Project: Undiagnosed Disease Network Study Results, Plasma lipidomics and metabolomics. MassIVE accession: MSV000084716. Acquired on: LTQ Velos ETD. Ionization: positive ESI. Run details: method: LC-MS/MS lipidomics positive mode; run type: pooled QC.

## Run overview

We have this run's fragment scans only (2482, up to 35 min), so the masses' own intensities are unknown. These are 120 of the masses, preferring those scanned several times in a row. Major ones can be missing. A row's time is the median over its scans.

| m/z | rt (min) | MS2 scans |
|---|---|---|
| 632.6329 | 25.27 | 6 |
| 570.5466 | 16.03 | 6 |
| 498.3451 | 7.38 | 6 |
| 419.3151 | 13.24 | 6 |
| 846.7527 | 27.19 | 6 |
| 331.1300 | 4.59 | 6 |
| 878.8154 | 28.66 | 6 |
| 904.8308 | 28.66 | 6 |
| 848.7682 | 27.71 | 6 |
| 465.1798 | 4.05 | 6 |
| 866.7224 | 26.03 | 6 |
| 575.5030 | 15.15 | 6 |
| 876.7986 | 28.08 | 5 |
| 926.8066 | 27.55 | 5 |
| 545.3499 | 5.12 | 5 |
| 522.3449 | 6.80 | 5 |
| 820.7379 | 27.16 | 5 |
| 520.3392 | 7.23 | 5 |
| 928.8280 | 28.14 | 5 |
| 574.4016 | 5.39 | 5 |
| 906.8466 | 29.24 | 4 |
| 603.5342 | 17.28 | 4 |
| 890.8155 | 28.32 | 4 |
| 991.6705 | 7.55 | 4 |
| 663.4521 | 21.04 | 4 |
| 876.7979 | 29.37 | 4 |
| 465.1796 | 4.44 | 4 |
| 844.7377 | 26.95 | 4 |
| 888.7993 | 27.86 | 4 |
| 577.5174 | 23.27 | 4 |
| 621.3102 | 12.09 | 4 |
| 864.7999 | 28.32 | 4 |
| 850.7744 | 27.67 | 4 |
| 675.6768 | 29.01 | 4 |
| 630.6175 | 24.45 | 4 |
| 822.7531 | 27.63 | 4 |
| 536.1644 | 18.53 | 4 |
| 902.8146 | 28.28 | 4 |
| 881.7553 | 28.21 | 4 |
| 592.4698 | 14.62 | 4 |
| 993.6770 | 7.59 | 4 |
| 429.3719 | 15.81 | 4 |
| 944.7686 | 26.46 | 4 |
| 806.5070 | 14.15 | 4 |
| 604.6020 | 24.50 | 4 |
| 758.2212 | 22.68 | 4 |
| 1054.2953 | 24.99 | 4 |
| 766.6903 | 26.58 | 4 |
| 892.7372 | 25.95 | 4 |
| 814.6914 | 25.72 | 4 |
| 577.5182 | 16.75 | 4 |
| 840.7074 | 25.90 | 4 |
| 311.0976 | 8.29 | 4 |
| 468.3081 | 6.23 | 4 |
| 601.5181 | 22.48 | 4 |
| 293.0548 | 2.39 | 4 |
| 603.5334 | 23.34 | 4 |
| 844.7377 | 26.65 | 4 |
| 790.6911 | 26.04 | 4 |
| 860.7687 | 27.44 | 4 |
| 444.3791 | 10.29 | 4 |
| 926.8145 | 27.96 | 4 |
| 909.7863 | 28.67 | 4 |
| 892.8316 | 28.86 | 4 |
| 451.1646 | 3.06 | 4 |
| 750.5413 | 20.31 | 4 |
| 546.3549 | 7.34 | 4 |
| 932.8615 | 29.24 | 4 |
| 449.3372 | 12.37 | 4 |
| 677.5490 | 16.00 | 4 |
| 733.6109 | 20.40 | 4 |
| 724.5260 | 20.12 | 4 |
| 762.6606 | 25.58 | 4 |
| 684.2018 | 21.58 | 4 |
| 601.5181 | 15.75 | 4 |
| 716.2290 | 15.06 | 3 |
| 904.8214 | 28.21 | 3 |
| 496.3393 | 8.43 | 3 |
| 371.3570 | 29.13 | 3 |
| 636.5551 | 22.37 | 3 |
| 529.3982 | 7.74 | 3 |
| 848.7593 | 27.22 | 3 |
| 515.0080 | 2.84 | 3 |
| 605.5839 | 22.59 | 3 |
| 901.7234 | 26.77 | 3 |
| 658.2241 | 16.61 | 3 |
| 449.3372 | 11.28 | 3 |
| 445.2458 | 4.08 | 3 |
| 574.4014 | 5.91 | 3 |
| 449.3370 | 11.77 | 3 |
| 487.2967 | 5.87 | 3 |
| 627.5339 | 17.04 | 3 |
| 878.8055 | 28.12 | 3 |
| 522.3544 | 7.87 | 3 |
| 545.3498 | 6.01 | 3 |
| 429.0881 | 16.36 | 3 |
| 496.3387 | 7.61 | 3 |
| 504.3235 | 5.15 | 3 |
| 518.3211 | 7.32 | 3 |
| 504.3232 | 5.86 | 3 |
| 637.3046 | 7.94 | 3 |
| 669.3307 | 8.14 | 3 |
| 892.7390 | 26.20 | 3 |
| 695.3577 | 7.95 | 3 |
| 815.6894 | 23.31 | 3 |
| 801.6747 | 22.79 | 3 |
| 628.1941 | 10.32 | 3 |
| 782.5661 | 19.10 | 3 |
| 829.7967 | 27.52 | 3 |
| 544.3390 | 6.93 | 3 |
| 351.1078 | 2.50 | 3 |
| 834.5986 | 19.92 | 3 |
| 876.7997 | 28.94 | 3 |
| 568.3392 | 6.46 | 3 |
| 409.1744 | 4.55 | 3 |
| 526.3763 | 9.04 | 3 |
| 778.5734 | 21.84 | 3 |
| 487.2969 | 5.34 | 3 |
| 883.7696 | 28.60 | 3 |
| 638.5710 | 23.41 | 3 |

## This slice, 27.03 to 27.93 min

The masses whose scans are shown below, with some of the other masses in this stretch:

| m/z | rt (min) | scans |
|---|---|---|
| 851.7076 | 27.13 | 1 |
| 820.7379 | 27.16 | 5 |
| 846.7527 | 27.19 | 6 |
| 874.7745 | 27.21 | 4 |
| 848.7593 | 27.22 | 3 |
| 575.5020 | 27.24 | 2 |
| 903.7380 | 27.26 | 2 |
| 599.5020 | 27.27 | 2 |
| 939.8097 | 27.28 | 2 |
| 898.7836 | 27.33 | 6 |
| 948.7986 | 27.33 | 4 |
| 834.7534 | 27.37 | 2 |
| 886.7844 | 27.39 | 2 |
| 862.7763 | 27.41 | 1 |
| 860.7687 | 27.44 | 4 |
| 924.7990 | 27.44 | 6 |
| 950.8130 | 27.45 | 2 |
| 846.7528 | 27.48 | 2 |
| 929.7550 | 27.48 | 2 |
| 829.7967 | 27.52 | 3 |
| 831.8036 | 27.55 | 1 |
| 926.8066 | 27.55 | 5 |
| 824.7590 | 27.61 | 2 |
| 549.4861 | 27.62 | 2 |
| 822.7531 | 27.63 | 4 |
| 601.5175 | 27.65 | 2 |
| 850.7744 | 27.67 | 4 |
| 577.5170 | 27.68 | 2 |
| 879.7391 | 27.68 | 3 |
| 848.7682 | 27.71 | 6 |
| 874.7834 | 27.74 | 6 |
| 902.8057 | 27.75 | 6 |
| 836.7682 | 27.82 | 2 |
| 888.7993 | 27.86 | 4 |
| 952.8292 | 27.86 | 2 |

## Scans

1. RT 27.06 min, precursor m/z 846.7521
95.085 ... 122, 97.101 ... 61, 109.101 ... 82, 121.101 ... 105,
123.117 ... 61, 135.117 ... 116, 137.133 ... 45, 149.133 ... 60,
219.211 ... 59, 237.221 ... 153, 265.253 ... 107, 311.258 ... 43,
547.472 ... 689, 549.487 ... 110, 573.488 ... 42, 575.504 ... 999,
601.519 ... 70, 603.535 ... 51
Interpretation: triacylglycerol; TG 50:3; C53H96O6; [M+NH4]+.
Fragment ions:
  95.085 C7H11+
  97.101 C7H13+
  109.101 C8H13+
  121.101 C9H13+
  123.117 C9H15+
  135.117 C10H15+
  137.133 C10H17+
  149.133 C11H17+
  219.211 C16H27+
  237.221 C16H29O+
  265.253 C18H33O+
  311.258 C19H35O3+
  547.472 C35H63O4+
  549.487 C35H65O4+
  573.488 C37H65O4+
  575.504 C37H67O4+
  601.519 C39H69O4+
  603.535 C39H71O4+

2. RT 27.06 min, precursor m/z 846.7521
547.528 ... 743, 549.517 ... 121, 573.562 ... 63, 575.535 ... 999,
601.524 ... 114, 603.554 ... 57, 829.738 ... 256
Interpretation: The ion is C53H100NO6+. This scan alone may not settle the call.

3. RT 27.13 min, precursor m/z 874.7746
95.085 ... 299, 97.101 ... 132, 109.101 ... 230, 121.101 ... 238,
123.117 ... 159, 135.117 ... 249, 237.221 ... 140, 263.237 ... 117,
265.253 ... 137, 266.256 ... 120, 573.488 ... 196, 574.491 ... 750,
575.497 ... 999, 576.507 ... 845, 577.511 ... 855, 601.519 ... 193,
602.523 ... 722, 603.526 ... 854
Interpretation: Best ion formula, uncertain: C55H102NO6+. What was isolated is the M+2 isotope of that ion.

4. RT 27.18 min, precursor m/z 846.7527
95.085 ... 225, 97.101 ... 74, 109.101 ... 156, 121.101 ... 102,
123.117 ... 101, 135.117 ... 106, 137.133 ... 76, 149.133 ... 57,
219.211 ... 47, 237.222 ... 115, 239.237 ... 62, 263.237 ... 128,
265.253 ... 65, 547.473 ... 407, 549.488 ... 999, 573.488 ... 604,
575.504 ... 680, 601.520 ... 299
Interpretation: Level 3: TG 50:3 | C53H96O6 | [M+NH4]+.
Fragment ions:
  95.085 C7H11+
  97.101 C7H13+
  109.101 C8H13+
  121.101 C9H13+
  123.117 C9H15+
  135.117 C10H15+
  137.133 C10H17+
  149.133 C11H17+
  219.211 C16H27+
  237.222 C16H29O+
  239.237 C16H31O+
  263.237 C18H31O+
  265.253 C18H33O+
  547.473 C35H63O4+
  549.488 C35H65O4+
  573.488 C37H65O4+
  575.504 C37H67O4+
  601.520 C39H69O4+

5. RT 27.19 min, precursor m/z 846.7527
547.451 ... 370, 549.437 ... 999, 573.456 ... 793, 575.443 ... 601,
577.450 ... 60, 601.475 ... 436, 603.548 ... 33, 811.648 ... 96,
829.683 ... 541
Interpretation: Best ion formula, uncertain: C53H100NO6+. Much of the strong signal is not assigned to this ion.

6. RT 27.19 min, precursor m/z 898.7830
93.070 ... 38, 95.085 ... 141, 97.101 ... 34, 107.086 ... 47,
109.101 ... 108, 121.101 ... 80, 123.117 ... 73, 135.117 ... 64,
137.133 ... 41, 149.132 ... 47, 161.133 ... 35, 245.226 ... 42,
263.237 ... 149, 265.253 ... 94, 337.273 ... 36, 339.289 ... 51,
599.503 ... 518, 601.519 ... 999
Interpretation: triacylglycerol; TG 54:5; C57H100O6; [M+NH4]+. Only the total of carbons and double bonds is known.
Fragment ions:
  95.085 C7H11+
  107.086 C8H11+
  109.101 C8H13+
  121.101 C9H13+
  123.117 C9H15+
  135.117 C10H15+
  137.133 C10H17+
  149.132 C11H17+
  245.226 C18H29+
  263.237 C18H31O+
  265.253 C18H33O+
  339.289 C21H39O3+
  599.503 C39H67O4+
  601.519 C39H69O4+

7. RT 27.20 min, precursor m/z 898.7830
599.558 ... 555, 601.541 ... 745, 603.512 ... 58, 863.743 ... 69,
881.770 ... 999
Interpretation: Best ion formula, uncertain: C57H104NO6+.

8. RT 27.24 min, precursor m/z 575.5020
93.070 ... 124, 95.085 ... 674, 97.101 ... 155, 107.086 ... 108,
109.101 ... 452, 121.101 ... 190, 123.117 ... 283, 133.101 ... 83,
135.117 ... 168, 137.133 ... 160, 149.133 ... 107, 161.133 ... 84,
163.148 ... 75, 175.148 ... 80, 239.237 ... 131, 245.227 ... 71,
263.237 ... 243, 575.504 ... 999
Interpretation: The ion is C37H67O4+. Class: Glycerolipids.
Fragment ions:
  93.070 C7H9+
  95.085 C7H11+
  97.101 C7H13+
  107.086 C8H11+
  109.101 C8H13+
  121.101 C9H13+
  123.117 C9H15+
  133.101 C10H13+
  135.117 C10H15+
  137.133 C10H17+
  149.133 C11H17+
  161.133 C12H17+
  163.148 C12H19+
  175.148 C13H19+
  239.237 C16H31O+
  245.227 C18H29+
  263.237 C18H31O+
  575.504 precursor

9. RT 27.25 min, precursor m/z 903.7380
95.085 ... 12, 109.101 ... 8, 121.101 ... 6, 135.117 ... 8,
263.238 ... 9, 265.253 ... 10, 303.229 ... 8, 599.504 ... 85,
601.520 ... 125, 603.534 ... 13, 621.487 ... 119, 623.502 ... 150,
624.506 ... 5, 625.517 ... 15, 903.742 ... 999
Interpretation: Elutes with scan 6, and together they fit one molecule, C57H100O6, as [M+NH4]+ there and [M+Na]+ here. The ion is then C57H100NaO6+.
Fragment ions:
  95.085 C7H11+
  109.101 C8H13+
  121.101 C9H13+
  135.117 C10H15+
  263.238 C18H31O+
  265.253 C18H33O+
  303.229 C18H32NaO2+
  599.504 C39H67O4+
  601.520 C39H69O4+
  903.742 precursor

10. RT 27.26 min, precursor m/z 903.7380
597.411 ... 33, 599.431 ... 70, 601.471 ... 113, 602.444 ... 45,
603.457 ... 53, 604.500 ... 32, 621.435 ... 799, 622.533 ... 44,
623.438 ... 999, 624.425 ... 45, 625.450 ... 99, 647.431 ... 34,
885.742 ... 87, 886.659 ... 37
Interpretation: Appears at about the same time as scan 6, and together they fit one molecule, C57H100O6, as [M+NH4]+ there and [M+Na]+ here. That would make the ion C57H100NaO6+.

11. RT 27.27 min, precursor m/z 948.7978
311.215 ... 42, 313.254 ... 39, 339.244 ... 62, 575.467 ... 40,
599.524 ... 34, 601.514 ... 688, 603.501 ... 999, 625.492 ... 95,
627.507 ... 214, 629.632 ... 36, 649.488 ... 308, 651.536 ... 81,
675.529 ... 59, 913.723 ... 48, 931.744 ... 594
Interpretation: Best ion formula, uncertain: C61H106NO6+. This scan alone may not settle the call.

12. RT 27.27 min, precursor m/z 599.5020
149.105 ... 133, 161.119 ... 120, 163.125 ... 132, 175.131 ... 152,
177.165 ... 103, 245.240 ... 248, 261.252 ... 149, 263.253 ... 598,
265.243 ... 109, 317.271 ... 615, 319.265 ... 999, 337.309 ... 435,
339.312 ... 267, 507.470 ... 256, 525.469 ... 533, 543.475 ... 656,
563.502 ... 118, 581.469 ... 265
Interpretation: Best ion formula, uncertain: C39H67O4+.

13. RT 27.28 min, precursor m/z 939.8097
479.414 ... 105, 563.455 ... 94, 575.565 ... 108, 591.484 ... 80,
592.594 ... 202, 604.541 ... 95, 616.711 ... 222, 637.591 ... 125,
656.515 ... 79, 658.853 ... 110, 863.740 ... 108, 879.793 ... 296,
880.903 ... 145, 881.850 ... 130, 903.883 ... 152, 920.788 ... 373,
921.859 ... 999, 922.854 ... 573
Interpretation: The ion is C59H107N2O6+. This ion alone may not settle the call.

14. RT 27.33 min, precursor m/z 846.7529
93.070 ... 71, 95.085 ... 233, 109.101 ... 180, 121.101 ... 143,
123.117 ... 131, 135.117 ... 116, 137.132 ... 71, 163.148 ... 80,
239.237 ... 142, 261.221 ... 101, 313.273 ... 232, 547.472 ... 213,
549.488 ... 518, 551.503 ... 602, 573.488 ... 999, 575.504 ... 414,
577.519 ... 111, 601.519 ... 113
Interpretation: [M+NH4]+ of TG 50:3, C53H96O6 (rule-based lipid annotation).
Fragment ions:
  93.070 C7H9+
  95.085 C7H11+
  109.101 C8H13+
  121.101 C9H13+
  123.117 C9H15+
  135.117 C10H15+
  137.132 C10H17+
  163.148 C12H19+
  239.237 C16H31O+
  261.221 C18H29O+
  313.273 C19H37O3+
  547.472 C35H63O4+
  549.488 C35H65O4+
  551.503 C35H67O4+
  573.488 C37H65O4+
  575.504 C37H67O4+
  577.519 C37H69O4+
  601.519 C39H69O4+

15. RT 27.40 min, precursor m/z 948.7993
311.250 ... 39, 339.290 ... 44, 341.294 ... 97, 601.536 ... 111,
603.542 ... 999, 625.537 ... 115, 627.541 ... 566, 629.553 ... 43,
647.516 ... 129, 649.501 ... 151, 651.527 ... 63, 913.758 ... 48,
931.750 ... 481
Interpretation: The ion is C61H106NO6+. Class: Glycerolipids.
Fragment ions:
  339.290 C21H39O3+
  601.536 C43H69O+

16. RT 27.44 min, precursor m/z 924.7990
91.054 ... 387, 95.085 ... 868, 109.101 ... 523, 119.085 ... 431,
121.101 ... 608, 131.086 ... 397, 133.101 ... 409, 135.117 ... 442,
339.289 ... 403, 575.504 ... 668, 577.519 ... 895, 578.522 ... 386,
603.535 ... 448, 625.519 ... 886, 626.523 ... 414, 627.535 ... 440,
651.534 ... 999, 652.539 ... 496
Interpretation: Level 3: TG 56:6 | C59H102O6 | [M+NH4]+.
Fragment ions:
  91.054 C7H7+
  95.085 C7H11+
  109.101 C8H13+
  119.085 C9H11+
  121.101 C9H13+
  131.086 C10H11+
  133.101 C10H13+
  135.117 C10H15+
  339.289 C21H39O3+
  575.504 C37H67O4+
  577.519 C37H69O4+
  603.535 C39H71O4+
  625.519 C41H69O4+
  627.535 C41H71O4+
  651.534 C43H71O4+

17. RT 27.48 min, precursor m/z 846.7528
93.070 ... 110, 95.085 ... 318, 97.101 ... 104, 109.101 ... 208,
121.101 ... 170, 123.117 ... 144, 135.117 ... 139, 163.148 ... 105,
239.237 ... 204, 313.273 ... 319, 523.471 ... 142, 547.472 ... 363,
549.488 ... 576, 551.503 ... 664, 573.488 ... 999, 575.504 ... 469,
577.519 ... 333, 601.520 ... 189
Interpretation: [M+NH4]+ of TG 50:3, C53H96O6 (rule-based lipid annotation). Only the total of carbons and double bonds is known.
Fragment ions:
  93.070 C7H9+
  95.085 C7H11+
  97.101 C7H13+
  109.101 C8H13+
  121.101 C9H13+
  123.117 C9H15+
  135.117 C10H15+
  163.148 C12H19+
  239.237 C16H31O+
  313.273 C19H37O3+
  523.471 C33H63O4+
  547.472 C35H63O4+
  549.488 C35H65O4+
  551.503 C35H67O4+
  573.488 C37H65O4+
  575.504 C37H67O4+
  577.519 C37H69O4+
  601.520 C39H69O4+

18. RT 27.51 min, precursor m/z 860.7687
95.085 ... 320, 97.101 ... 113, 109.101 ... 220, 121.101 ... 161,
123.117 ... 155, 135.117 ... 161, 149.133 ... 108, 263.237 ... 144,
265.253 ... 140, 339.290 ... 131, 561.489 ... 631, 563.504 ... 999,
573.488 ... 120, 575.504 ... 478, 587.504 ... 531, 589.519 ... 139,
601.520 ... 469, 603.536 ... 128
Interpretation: Lipid: TG 51:3 (C54H98O6, [M+NH4]+). Sum composition; the individual chains are not resolved.
Fragment ions:
  95.085 C7H11+
  97.101 C7H13+
  109.101 C8H13+
  121.101 C9H13+
  123.117 C9H15+
  135.117 C10H15+
  149.133 C11H17+
  263.237 C18H31O+
  265.253 C18H33O+
  339.290 C21H39O3+
  561.489 C36H65O4+
  563.504 C36H67O4+
  573.488 C37H65O4+
  575.504 C37H67O4+
  587.504 C38H67O4+
  589.519 C38H69O4+
  601.520 C39H69O4+
  603.536 C39H71O4+

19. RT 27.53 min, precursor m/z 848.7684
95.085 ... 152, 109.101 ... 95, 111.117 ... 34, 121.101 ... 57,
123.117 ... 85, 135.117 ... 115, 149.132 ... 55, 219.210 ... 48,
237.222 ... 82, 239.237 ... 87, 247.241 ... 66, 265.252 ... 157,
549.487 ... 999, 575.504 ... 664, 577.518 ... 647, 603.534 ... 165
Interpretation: [M+NH4]+ of TG 50:2, C53H98O6 (rule-based lipid annotation). Only the total of carbons and double bonds is known.
Fragment ions:
  95.085 C7H11+
  109.101 C8H13+
  121.101 C9H13+
  123.117 C9H15+
  135.117 C10H15+
  149.132 C11H17+
  219.210 C16H27+
  237.222 C16H29O+
  239.237 C16H31O+
  265.252 C18H33O+
  549.487 C35H65O4+
  575.504 C37H67O4+
  577.518 C37H69O4+
  603.534 C39H71O4+

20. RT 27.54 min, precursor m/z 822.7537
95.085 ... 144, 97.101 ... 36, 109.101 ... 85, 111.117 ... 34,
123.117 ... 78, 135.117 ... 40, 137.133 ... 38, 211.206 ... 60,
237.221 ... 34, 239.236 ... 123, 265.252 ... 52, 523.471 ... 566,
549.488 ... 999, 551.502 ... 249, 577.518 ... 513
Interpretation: Lipid: TG 48:1 (C51H96O6, [M+NH4]+). Sum composition; the individual chains are not resolved.
Fragment ions:
  95.085 C7H11+
  109.101 C8H13+
  123.117 C9H15+
  211.206 C14H27O+
  239.236 C16H31O+
  265.252 C18H33O+
  523.471 C33H63O4+
  549.488 C35H65O4+
  551.502 C35H67O4+
  577.518 C37H69O4+

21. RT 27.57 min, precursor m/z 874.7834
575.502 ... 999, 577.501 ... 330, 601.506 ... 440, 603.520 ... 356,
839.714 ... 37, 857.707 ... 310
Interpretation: The ion is C55H104NO6+. Class: Glycerolipids.
Fragment ions:
  575.502 C37H67O4+
  601.506 C38H67NO4+•
  603.520 C38H69NO4+•

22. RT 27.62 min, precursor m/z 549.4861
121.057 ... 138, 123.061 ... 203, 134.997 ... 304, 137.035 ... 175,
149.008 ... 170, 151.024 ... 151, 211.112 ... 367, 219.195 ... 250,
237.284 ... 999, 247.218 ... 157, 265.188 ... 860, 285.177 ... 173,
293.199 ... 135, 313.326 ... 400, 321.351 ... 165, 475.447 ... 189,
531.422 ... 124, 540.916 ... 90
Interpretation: The ion is C35H65O4+. This scan alone may not settle the call. Much of the strong signal is not assigned to this ion.

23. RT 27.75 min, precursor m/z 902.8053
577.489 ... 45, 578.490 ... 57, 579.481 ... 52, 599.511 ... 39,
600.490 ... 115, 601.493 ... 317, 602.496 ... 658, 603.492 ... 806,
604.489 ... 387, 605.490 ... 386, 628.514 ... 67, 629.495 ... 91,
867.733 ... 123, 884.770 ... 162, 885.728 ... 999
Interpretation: Best ion formula, uncertain: C57H106NO6+. What was isolated is the M+2 isotope of that ion.

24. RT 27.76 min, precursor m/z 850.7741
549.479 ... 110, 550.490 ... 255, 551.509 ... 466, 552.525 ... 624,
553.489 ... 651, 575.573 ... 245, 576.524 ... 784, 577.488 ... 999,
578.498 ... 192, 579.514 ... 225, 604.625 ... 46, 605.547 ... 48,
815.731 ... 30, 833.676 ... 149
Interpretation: Best ion formula, uncertain: C53H102NO6+. What was isolated is the M+2 isotope of that ion.

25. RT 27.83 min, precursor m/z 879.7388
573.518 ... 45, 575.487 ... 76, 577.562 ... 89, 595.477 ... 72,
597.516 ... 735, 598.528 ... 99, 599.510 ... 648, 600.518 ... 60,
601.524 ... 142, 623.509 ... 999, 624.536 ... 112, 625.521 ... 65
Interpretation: The ion is C55H100NaO6+. This scan alone may not settle the call.

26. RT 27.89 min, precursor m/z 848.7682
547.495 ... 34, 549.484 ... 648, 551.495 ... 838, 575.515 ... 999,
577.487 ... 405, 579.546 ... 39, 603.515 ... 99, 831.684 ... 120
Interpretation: The ion is C53H102NO6+. This scan alone may not settle the call.

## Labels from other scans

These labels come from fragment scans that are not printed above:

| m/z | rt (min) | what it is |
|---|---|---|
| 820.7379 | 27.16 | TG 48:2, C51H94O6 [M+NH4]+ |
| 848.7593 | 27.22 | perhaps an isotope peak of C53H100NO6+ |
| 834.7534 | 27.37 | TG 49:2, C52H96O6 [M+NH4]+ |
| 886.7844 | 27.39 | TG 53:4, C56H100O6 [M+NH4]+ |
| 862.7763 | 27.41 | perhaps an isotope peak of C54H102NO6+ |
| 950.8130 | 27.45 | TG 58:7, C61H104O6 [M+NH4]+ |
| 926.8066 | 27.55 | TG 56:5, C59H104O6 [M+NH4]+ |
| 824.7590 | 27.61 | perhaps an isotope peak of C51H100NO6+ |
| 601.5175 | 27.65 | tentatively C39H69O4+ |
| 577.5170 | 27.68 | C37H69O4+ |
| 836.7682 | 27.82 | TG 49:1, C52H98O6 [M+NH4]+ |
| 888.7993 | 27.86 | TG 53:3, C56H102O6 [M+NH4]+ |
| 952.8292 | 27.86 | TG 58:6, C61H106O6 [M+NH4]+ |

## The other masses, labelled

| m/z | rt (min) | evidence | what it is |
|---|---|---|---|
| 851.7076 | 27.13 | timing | probably [M+Na]+ of the molecule that gives 846.7527 (TG 50:3) |
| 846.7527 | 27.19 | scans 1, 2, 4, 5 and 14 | TG 50:3, C53H96O6 [M+NH4]+ |
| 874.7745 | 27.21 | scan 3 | perhaps an isotope peak of C55H102NO6+ |
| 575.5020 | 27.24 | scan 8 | C37H67O4+ |
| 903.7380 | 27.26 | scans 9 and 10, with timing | probably [M+Na]+ of the molecule that gives 898.7836 (TG 54:5) |
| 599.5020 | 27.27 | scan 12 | tentatively C39H67O4+ |
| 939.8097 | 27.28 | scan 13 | probably C59H107N2O6+ |
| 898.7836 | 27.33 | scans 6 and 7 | TG 54:5, C57H100O6 [M+NH4]+ |
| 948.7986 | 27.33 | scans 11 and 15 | tentatively C61H106NO6+ |
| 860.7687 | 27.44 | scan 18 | TG 51:3, C54H98O6 [M+NH4]+ |
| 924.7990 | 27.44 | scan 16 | TG 56:6, C59H102O6 [M+NH4]+ |
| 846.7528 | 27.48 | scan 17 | TG 50:3, C53H96O6 [M+NH4]+ |
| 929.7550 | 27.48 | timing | probably [M+Na]+ of the molecule that gives 924.7990 (TG 56:6) |
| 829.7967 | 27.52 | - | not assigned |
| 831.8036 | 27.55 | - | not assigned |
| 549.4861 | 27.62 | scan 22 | probably C35H65O4+ (the spectrum may be mixed) |
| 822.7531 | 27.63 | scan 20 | TG 48:1, C51H96O6 [M+NH4]+ |
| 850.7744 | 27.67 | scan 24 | perhaps an isotope peak of C53H102NO6+ |
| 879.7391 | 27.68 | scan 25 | probably C55H100NaO6+ |
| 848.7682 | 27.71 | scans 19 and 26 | TG 50:2, C53H98O6 [M+NH4]+ |
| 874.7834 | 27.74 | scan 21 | C55H104NO6+ |
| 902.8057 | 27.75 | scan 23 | perhaps an isotope peak of C57H106NO6+ |

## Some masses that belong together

- At 27.19 min, 2 masses probably come from one molecule, TG 50:3 (C53H96O6): 846.7527 [M+NH4]+ and 851.7076 [M+Na]+.
- At 27.33 min, 2 masses probably come from one molecule, TG 54:5 (C57H100O6): 898.7836 [M+NH4]+ and 903.7380 [M+Na]+.
- At 27.44 min, 2 masses probably come from one molecule, TG 56:6 (C59H102O6): 924.7990 [M+NH4]+ and 929.7550 [M+Na]+.